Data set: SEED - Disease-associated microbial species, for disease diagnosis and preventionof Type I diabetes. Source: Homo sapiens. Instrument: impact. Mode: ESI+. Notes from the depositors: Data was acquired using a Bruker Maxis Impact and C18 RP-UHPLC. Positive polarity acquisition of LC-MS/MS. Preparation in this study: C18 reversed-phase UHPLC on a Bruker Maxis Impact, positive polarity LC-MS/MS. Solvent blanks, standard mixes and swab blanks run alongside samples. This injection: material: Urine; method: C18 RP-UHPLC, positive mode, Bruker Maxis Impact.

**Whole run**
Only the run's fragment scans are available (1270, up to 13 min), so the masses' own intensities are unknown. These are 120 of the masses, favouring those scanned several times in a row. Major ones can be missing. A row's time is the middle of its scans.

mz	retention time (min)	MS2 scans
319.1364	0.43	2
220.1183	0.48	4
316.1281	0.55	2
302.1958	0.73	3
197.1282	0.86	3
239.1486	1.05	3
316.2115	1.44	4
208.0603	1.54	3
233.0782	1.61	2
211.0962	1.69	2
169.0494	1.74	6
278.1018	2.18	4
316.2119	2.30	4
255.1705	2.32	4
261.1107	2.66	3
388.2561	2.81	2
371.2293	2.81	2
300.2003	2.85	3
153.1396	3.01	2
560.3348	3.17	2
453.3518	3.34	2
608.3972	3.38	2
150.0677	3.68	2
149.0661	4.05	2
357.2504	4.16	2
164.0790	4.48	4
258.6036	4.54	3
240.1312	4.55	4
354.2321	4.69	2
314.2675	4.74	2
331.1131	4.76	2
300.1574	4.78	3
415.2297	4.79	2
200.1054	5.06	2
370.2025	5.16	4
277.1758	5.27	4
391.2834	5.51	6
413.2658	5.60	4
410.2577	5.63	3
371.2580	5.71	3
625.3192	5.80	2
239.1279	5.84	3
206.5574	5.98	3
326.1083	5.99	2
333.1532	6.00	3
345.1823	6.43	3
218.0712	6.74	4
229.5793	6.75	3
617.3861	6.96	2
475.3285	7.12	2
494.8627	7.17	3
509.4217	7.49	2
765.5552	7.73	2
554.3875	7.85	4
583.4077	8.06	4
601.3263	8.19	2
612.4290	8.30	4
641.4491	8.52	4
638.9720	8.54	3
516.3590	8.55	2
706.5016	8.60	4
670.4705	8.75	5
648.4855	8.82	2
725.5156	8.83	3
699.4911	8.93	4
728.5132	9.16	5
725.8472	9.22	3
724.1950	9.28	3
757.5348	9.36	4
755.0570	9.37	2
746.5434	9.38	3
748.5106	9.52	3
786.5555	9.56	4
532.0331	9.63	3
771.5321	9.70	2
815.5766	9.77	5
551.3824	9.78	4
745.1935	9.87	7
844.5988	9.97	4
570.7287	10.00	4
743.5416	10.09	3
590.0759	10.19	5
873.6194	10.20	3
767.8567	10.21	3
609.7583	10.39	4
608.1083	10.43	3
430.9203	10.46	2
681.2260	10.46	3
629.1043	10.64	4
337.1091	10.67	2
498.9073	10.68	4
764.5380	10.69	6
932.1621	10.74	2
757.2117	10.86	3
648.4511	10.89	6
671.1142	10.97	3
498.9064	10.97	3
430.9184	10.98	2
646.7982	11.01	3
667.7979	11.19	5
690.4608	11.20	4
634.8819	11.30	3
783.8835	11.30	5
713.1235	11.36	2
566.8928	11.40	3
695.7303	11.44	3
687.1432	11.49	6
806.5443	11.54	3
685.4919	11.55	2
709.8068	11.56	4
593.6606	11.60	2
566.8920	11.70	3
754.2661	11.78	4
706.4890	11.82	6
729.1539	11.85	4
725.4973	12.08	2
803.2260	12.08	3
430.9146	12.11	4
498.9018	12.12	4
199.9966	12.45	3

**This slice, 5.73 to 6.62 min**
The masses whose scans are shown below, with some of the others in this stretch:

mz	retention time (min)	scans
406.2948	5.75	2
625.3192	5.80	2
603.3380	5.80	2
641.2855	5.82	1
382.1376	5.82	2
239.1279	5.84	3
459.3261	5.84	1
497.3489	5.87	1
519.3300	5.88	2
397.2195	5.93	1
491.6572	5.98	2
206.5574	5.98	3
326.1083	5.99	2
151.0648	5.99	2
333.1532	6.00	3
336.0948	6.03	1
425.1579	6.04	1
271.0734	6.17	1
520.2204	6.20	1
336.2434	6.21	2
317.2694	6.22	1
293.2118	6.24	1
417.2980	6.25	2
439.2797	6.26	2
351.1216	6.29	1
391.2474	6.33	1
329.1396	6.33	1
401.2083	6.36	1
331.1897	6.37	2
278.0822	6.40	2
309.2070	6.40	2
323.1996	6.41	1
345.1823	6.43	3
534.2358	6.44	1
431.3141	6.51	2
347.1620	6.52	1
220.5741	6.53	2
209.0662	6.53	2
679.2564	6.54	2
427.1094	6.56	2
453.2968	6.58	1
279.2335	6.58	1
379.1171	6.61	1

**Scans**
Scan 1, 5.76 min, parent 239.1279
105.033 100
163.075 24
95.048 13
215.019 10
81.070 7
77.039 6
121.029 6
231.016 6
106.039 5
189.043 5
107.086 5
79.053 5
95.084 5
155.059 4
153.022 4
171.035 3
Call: Likely formula C13H18O4 ([M+H]+, ion C13H19O4+). Class: Benzene and substituted derivatives.
Peak assignments:
- m/z 77.039 C6H5+
- m/z 79.053 C6H7+
- m/z 81.070 C6H9+
- m/z 95.048 C6H7O+
- m/z 95.084 C7H11+
- m/z 105.033 C7H5O+
- m/z 107.086 C8H11+
- m/z 121.029 C7H5O2+
- m/z 163.075 C10H11O2+ loss of C3H8O2
Ranked candidates for C13H18O4 [M+H]+:
- 12% 1-(2-hydroxypropoxy)propan-2-yl benzoate, CC(O)COCC(C)OC(=O)c1ccccc1
- 9% 3-(3-hydroxypropoxy)propyl benzoate, O=C(OCCCOCCCO)c1ccccc1
- 8% 2-(2-hydroxypropoxy)propyl benzoate, CC(O)COC(C)COC(=O)c1ccccc1
- 5% 1-(1-hydroxypropan-2-yloxy)propan-2-yl benzoate, CC(CO)OCC(C)OC(=O)c1ccccc1
- 4% 2-(1-hydroxypropan-2-yloxy)propyl benzoate, CC(CO)OC(C)COC(=O)c1ccccc1
- 62% something else

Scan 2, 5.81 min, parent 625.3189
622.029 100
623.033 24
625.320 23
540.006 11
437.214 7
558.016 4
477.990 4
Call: Best ion formula, uncertain: C30H50NaO12+. This scan alone may not settle the call. Much of the strong signal is not assigned to this ion.

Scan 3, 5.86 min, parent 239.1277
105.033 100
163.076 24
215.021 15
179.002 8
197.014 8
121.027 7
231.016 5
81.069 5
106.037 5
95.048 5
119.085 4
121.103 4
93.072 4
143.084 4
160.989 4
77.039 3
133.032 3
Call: Likely formula C13H18O4 ([M+H]+, ion C13H19O4+).
Peak assignments:
- m/z 81.069 C6H9+
- m/z 95.048 C6H7O+
- m/z 105.033 C7H5O+
- m/z 119.085 C9H11+
- m/z 121.027 C7H5O2+
- m/z 163.076 C10H11O2+ loss of C3H8O2
Ranked candidates for C13H18O4 [M+H]+:
- 12% 1-(2-hydroxypropoxy)propan-2-yl benzoate, CC(O)COCC(C)OC(=O)c1ccccc1
- 9% 3-(3-hydroxypropoxy)propyl benzoate, O=C(OCCCOCCCO)c1ccccc1
- 8% 2-(2-hydroxypropoxy)propyl benzoate, CC(O)COC(C)COC(=O)c1ccccc1
- 5% 1-(1-hydroxypropan-2-yloxy)propan-2-yl benzoate, CC(CO)OCC(C)OC(=O)c1ccccc1
- 4% 2-(1-hydroxypropan-2-yloxy)propyl benzoate, CC(CO)OC(C)COC(=O)c1ccccc1
- 62% something else

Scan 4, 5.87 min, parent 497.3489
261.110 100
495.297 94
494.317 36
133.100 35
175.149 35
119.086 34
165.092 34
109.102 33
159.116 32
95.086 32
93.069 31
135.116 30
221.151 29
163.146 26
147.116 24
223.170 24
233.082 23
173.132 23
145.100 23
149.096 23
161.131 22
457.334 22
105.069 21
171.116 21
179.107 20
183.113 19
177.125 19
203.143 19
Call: Low-mass fragments fit 109.102 C8H13+. No confident formula. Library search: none.

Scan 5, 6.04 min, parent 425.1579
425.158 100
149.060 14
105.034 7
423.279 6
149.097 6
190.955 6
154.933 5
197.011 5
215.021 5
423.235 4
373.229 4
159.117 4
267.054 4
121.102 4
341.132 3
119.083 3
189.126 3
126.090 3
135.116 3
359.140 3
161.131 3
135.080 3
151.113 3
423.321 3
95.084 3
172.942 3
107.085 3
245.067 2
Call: Best ion formula, uncertain: C22H26NaO7+.
Peak assignments:
- m/z 105.034 C7H5O+
- m/z 107.085 C8H11+
- m/z 121.102 C9H13+
- m/z 135.080 C9H11O+
- m/z 149.060 C9H9O2+
- m/z 149.097 C10H13O+
- m/z 151.113 C10H15O+
- m/z 159.117 C12H15+
- m/z 215.021 C8H7O7+
- m/z 245.067 C10H13O7+
- m/z 341.132 C18H22NaO5+ loss of C4H4O2
- m/z 425.158 C22H26NaO7+ (precursor)

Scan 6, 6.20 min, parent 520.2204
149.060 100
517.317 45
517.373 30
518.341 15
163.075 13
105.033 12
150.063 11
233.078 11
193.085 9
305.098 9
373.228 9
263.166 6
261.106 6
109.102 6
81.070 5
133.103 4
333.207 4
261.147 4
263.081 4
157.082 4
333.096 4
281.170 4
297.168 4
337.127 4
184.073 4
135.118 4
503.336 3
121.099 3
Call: Likely formula C26H30O10 ([M+NH4]+, ion C26H34NO10+). This scan alone may not settle the call.
Peak assignments:
- m/z 81.070 C6H9+
- m/z 105.033 C7H5O+
- m/z 109.102 C8H13+
- m/z 149.060 C9H9O2+
- m/z 163.075 C10H11O2+
- m/z 193.085 C11H13O3+
- m/z 233.078 C13H13O4+
- m/z 261.147 C16H21O3+
- m/z 263.166 C16H23O3+
- m/z 305.098 C16H17O6+
- m/z 333.207 C20H29O4+
Ranked candidates for C26H30O10 [M+NH4]+:
- 19% O=C(CCC(=O)OCCOCCOC(=O)c1ccccc1)OCCOCCOC(=O)c1ccccc1 (in silico)
- 81% something else

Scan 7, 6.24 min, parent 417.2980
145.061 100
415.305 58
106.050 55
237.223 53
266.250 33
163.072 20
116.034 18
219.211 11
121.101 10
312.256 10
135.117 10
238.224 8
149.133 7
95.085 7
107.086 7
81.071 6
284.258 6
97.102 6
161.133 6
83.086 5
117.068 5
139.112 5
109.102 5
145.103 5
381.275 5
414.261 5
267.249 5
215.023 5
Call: Likely formula C21H40N2O6 ([M+H]+, ion C21H41N2O6+). This scan alone may not settle the call.
Peak assignments:
- m/z 81.071 C6H9+
- m/z 83.086 C6H11+
- m/z 95.085 C7H11+
- m/z 97.102 C7H13+
- m/z 106.050 C3H8NO3+
- m/z 107.086 C8H11+
- m/z 109.102 C8H13+
- m/z 116.034 C4H6NO3+
- m/z 121.101 C9H13+
- m/z 135.117 C10H15+
- m/z 139.112 C9H15O+
- m/z 145.061 C5H9N2O3+
- m/z 149.133 C11H17+
- m/z 161.133 C12H17+
- m/z 163.072 C5H11N2O4+
- m/z 219.211 C16H27+
- m/z 237.223 C16H29O+
- m/z 266.250 C17H32NO+
- m/z 284.258 C17H34NO2+
- m/z 312.256 C18H34NO3+
- m/z 381.275 C21H37N2O4+ loss of 2 H2O
Ranked candidates for C21H40N2O6 [M+H]+:
- 12% CCCCCCCCCCCCCC(O)CC(=O)NCC(=O)NC(CO)C(=O)O (in silico)
- 4% CC(C)CCCCCCCCCCC(O)CC(=O)NCC(=O)NC(CO)C(=O)O (in silico)
- 84% something else

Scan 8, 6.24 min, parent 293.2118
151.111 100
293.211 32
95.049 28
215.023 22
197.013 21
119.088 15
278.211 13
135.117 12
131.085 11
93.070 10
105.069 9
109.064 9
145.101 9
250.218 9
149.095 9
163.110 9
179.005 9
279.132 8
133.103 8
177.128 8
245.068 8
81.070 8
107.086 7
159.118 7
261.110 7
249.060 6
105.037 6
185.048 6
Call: Ion formula C18H29O3+; adduct and structure open.
Peak assignments:
- m/z 81.070 C6H9+
- m/z 93.070 C7H9+
- m/z 95.049 C6H7O+
- m/z 105.069 C8H9+
- m/z 107.086 C8H11+
- m/z 109.064 C7H9O+
- m/z 131.085 C10H11+
- m/z 133.103 C10H13+
- m/z 135.117 C10H15+
- m/z 145.101 C11H13+
- m/z 149.095 C10H13O+
- m/z 151.111 C10H15O+
- m/z 159.118 C12H15+
- m/z 163.110 C11H15O+
- m/z 177.128 C12H17O+
- m/z 293.211 C18H29O3+ (precursor)

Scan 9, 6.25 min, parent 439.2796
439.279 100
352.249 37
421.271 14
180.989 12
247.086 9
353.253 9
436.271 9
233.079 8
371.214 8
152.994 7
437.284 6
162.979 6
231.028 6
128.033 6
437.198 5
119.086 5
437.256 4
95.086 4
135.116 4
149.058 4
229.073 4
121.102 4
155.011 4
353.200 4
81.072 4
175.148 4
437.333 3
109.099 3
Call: Elutes with scan 7, and together they fit one molecule, C21H40N2O6, as [M+H]+ there and [M+Na]+ here. The ion is then C21H40N2NaO6+.
Peak assignments:
- m/z 81.072 C6H9+
- m/z 95.086 C7H11+
- m/z 119.086 C9H11+
- m/z 121.102 C9H13+
- m/z 135.116 C10H15+
- m/z 175.148 C13H19+
- m/z 353.200 C16H30N2NaO5+ loss of C5H10O
- m/z 371.214 C16H32N2NaO6+ loss of C5H8
- m/z 421.271 C21H38N2NaO5+ loss of H2O
- m/z 439.279 C21H40N2NaO6+ (precursor)

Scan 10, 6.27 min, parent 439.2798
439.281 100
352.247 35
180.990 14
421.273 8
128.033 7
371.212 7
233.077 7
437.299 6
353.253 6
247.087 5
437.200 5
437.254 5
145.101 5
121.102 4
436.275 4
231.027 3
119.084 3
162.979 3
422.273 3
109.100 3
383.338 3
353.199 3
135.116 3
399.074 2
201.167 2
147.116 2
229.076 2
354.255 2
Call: Appears at about the same time as scan 7, and together they fit one molecule, C21H40N2O6, as [M+H]+ there and [M+Na]+ here. The ion is then C21H40N2NaO6+.
Peak assignments:
- m/z 121.102 C9H13+
- m/z 145.101 C11H13+
- m/z 247.087 C7H16N2NaO6+
- m/z 371.212 C16H32N2NaO6+ loss of C5H8
- m/z 439.281 C21H40N2NaO6+ (precursor)

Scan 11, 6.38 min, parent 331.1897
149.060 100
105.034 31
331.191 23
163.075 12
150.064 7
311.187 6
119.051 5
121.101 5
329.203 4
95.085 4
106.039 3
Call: Tentatively 2-(2-heptoxyethoxy)ethyl benzoate, CCCCCCCOCCOCCOC(=O)c1ccccc1 (C18H28O4, [M+Na]+).
Peak assignments:
- m/z 105.034 C7H5O+
- m/z 119.051 C8H7O+
- m/z 121.101 C9H13+
- m/z 149.060 C9H9O2+
- m/z 163.075 C10H11O2+
- m/z 331.191 C18H28NaO4+ (precursor)
Ranked candidates for C18H28O4 [M+Na]+:
- 57% 2-(2-heptoxyethoxy)ethyl benzoate, CCCCCCCOCCOCCOC(=O)c1ccccc1
- 43% something else

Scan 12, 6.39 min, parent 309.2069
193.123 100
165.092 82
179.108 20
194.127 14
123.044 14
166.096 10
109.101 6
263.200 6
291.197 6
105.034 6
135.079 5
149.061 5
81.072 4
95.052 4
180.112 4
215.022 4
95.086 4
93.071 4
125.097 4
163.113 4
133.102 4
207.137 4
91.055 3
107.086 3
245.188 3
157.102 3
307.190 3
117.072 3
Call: Comes out with scan 11, and the two masses fit one molecule, C18H28O4, as [M+Na]+ there and [M+H]+ here. That would make the ion C18H29O4+.
Peak assignments:
- m/z 93.071 C7H9+
- m/z 95.086 C7H11+
- m/z 105.034 C7H5O+
- m/z 109.101 C8H13+
- m/z 123.044 C7H7O2+
- m/z 125.097 C8H13O+
- m/z 135.079 C9H11O+
- m/z 149.061 C9H9O2+
- m/z 163.113 C11H15O+
- m/z 165.092 C10H13O2+
- m/z 179.108 C11H15O2+
- m/z 193.123 C12H17O2+
- m/z 263.200 C17H27O2+ loss of CH2O2
- m/z 291.197 C18H27O3+ loss of H2O

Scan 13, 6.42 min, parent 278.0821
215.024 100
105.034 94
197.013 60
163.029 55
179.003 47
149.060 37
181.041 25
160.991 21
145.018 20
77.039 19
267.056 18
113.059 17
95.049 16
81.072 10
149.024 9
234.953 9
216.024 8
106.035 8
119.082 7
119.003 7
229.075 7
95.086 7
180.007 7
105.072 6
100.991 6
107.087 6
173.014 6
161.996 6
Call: Low-mass fragments fit 107.087 C8H11+. No confident formula. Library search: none.

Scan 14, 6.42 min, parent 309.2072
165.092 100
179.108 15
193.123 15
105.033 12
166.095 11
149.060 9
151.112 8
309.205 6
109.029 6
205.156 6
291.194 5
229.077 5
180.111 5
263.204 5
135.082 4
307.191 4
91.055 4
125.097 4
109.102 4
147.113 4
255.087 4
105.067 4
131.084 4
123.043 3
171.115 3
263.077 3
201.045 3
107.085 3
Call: Comes out with scan 11, and together they fit one molecule, C18H28O4, as [M+Na]+ there and [M+H]+ here. That would make the ion C18H29O4+.
Peak assignments:
- m/z 105.033 C7H5O+
- m/z 109.029 C6H5O2+
- m/z 149.060 C9H9O2+
- m/z 151.112 C10H15O+
- m/z 165.092 C10H13O2+
- m/z 179.108 C11H15O2+
- m/z 193.123 C12H17O2+
- m/z 205.156 C14H21O+
- m/z 291.194 C18H27O3+ loss of H2O
- m/z 309.205 C18H29O4+ (precursor)

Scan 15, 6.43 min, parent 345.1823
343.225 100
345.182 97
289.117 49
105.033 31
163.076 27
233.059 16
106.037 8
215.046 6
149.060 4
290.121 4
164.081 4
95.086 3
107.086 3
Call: Best ion formula, uncertain: C15H31NaO5P+. This scan alone may not settle the call.

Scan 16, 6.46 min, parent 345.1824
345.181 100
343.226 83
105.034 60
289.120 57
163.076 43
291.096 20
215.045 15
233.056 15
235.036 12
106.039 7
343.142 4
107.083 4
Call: Likely formula C15H31O5P ([M+Na]+, ion C15H31NaO5P+). This scan alone may not settle the call.
Peak assignments:
- m/z 105.034 C7H5O+
- m/z 163.076 C10H11O2+
- m/z 215.045 C7H13NaO4P+
- m/z 233.056 C7H15NaO5P+
- m/z 289.120 C11H23NaO5P+ loss of C4H8
- m/z 345.181 C15H31NaO5P+ (precursor)
Ranked candidates for C15H31O5P [M+Na]+:
- 33% butyl 3-dibutoxyphosphorylpropanoate, CCCCOC(=O)CCP(=O)(OCCCC)OCCCC
- 5% butyl 2-dibutoxyphosphorylpropanoate, CCCCOC(=O)C(C)P(=O)(OCCCC)OCCCC
- 62% something else

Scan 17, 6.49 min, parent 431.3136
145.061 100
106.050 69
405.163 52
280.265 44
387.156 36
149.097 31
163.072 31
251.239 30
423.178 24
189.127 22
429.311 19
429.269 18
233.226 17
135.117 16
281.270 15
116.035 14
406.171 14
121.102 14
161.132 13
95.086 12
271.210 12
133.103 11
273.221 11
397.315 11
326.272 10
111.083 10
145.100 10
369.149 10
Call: Likely formula C22H42N2O6 ([M+H]+, ion C22H43N2O6+).
Peak assignments:
- m/z 95.086 C7H11+
- m/z 106.050 C3H8NO3+
- m/z 116.035 C4H6NO3+
- m/z 121.102 C9H13+
- m/z 133.103 C10H13+
- m/z 135.117 C10H15+
- m/z 145.061 C5H9N2O3+
- m/z 145.100 C11H13+
- m/z 149.097 C10H13O+
- m/z 161.132 C12H17+
- m/z 163.072 C5H11N2O4+
- m/z 189.127 C13H17O+
- m/z 233.226 C17H29+
- m/z 251.239 C17H31O+
- m/z 273.221 C19H29O+
- m/z 280.265 C18H34NO+
- m/z 326.272 C19H36NO3+

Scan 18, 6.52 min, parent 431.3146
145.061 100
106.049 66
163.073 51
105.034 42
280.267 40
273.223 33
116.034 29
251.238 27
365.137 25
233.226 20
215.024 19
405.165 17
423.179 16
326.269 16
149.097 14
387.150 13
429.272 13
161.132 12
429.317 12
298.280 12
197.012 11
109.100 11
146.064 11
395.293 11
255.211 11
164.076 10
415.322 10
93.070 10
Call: Likely formula C22H42N2O6 ([M+H]+, ion C22H43N2O6+). Class: Carboxylic acids and derivatives.
Peak assignments:
- m/z 93.070 C7H9+
- m/z 105.034 C7H5O+
- m/z 106.049 C3H8NO3+
- m/z 109.100 C8H13+
- m/z 116.034 C4H6NO3+
- m/z 145.061 C5H9N2O3+
- m/z 149.097 C10H13O+
- m/z 161.132 C12H17+
- m/z 163.073 C10H11O2+
- m/z 233.226 C17H29+
- m/z 251.238 C17H31O+
- m/z 255.211 C19H27+
- m/z 273.223 C19H29O+
- m/z 326.269 C19H36NO3+
- m/z 395.293 C22H39N2O4+ loss of 2 H2O

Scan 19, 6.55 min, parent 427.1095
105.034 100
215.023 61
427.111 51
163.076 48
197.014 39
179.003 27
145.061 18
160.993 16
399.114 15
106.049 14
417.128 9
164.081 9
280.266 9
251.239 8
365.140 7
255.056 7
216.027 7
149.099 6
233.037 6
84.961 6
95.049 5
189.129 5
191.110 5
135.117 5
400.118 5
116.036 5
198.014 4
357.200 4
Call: Neutral losses: CO to 399.114. Low-mass fragments fit 106.049 C3H8NO3+. No confident formula. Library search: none.

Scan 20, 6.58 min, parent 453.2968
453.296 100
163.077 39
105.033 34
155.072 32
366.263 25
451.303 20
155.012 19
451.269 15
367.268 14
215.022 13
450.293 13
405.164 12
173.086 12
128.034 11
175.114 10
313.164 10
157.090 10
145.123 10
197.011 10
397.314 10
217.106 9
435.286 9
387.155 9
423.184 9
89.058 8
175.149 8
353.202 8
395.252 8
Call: Elutes with scan 17, and the two masses fit one molecule, C22H42N2O6, as [M+H]+ there and [M+Na]+ here. The ion is then C22H42N2NaO6+.
Peak assignments:
- m/z 105.033 C7H5O+
- m/z 128.034 C5H6NO3+
- m/z 145.123 C8H17O2+
- m/z 163.077 C10H11O2+
- m/z 175.149 C13H19+
- m/z 353.202 C16H30N2NaO5+
- m/z 435.286 C22H40N2NaO5+ loss of H2O
- m/z 453.296 C22H42N2NaO6+ (precursor)

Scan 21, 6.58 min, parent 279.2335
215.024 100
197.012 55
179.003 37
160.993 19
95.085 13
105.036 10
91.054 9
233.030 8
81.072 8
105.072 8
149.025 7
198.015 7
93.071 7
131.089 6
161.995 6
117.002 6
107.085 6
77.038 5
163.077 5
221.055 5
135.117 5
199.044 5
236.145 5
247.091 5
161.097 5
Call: Ion formula C18H31O2+; adduct and structure open. This scan alone may not settle the call. Much of the strong signal is not assigned to this ion.

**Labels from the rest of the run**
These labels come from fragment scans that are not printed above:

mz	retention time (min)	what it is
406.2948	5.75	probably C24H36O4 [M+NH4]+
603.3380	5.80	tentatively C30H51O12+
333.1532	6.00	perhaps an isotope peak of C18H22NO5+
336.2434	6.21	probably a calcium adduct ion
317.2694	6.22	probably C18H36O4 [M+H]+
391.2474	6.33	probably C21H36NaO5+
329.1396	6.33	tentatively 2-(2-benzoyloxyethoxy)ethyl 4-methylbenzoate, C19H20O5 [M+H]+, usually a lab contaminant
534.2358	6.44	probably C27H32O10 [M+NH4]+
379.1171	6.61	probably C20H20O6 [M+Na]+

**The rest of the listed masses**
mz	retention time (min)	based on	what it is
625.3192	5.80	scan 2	tentatively C30H50NaO12+ (the spectrum may be mixed)
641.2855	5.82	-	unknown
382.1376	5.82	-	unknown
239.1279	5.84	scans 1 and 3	probably C13H18O4 [M+H]+
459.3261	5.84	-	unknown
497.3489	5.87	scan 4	unknown
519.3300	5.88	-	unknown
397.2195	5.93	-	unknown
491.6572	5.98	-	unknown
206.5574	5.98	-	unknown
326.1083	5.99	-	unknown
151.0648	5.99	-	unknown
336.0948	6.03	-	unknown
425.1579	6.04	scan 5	tentatively C22H26NaO7+
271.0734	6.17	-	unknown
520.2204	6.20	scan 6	probably C26H30O10 [M+NH4]+
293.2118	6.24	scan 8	C18H29O3+
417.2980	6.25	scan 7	probably C21H40N2O6 [M+H]+
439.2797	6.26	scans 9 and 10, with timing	probably [M+Na]+ of the molecule that gives 417.2980 (C21H40N2O6)
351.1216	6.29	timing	probably [M+Na]+ of the molecule that gives 329.1396 (tentatively 2-(2-benzoyloxyethoxy)ethyl 4-methylbenzoate), usually a lab contaminant
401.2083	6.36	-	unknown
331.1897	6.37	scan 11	tentatively 2-(2-heptoxyethoxy)ethyl benzoate, C18H28O4 [M+Na]+, usually a lab contaminant
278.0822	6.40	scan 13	unknown
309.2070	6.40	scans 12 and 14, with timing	probably [M+H]+ of the molecule that gives 331.1897 (tentatively 2-(2-heptoxyethoxy)ethyl benzoate), usually a lab contaminant
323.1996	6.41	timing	probably [M+H]+ of the molecule that gives 345.1823 (C15H31O5P)
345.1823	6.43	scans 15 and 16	probably C15H31O5P [M+Na]+
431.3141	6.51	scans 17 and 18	probably C22H42N2O6 [M+H]+
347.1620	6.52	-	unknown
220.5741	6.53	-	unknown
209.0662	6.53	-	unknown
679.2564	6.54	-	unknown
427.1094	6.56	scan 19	unknown
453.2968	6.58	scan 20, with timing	probably [M+Na]+ of the molecule that gives 431.3141 (C22H42N2O6)
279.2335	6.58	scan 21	probably C18H31O2+ (the spectrum may be mixed)

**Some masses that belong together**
- At 6.25 min, 2 masses probably come from one molecule, C21H40N2O6: 417.2980 [M+H]+ and 439.2797 [M+Na]+.
- At 6.33 min, 2 masses probably come from one molecule, tentatively 2-(2-benzoyloxyethoxy)ethyl 4-methylbenzoate (C19H20O5), usually a lab contaminant: 329.1396 [M+H]+ and 351.1216 [M+Na]+.
- At 6.37 min, 2 masses probably come from one molecule, tentatively 2-(2-heptoxyethoxy)ethyl benzoate (C18H28O4), usually a lab contaminant: 331.1897 [M+Na]+ and 309.2070 [M+H]+.
- At 6.43 min, 2 masses probably come from one molecule, C15H31O5P: 345.1823 [M+Na]+ and 323.1996 [M+H]+.
- At 6.51 min, 2 masses probably come from one molecule, C22H42N2O6: 431.3141 [M+H]+ and 453.2968 [M+Na]+.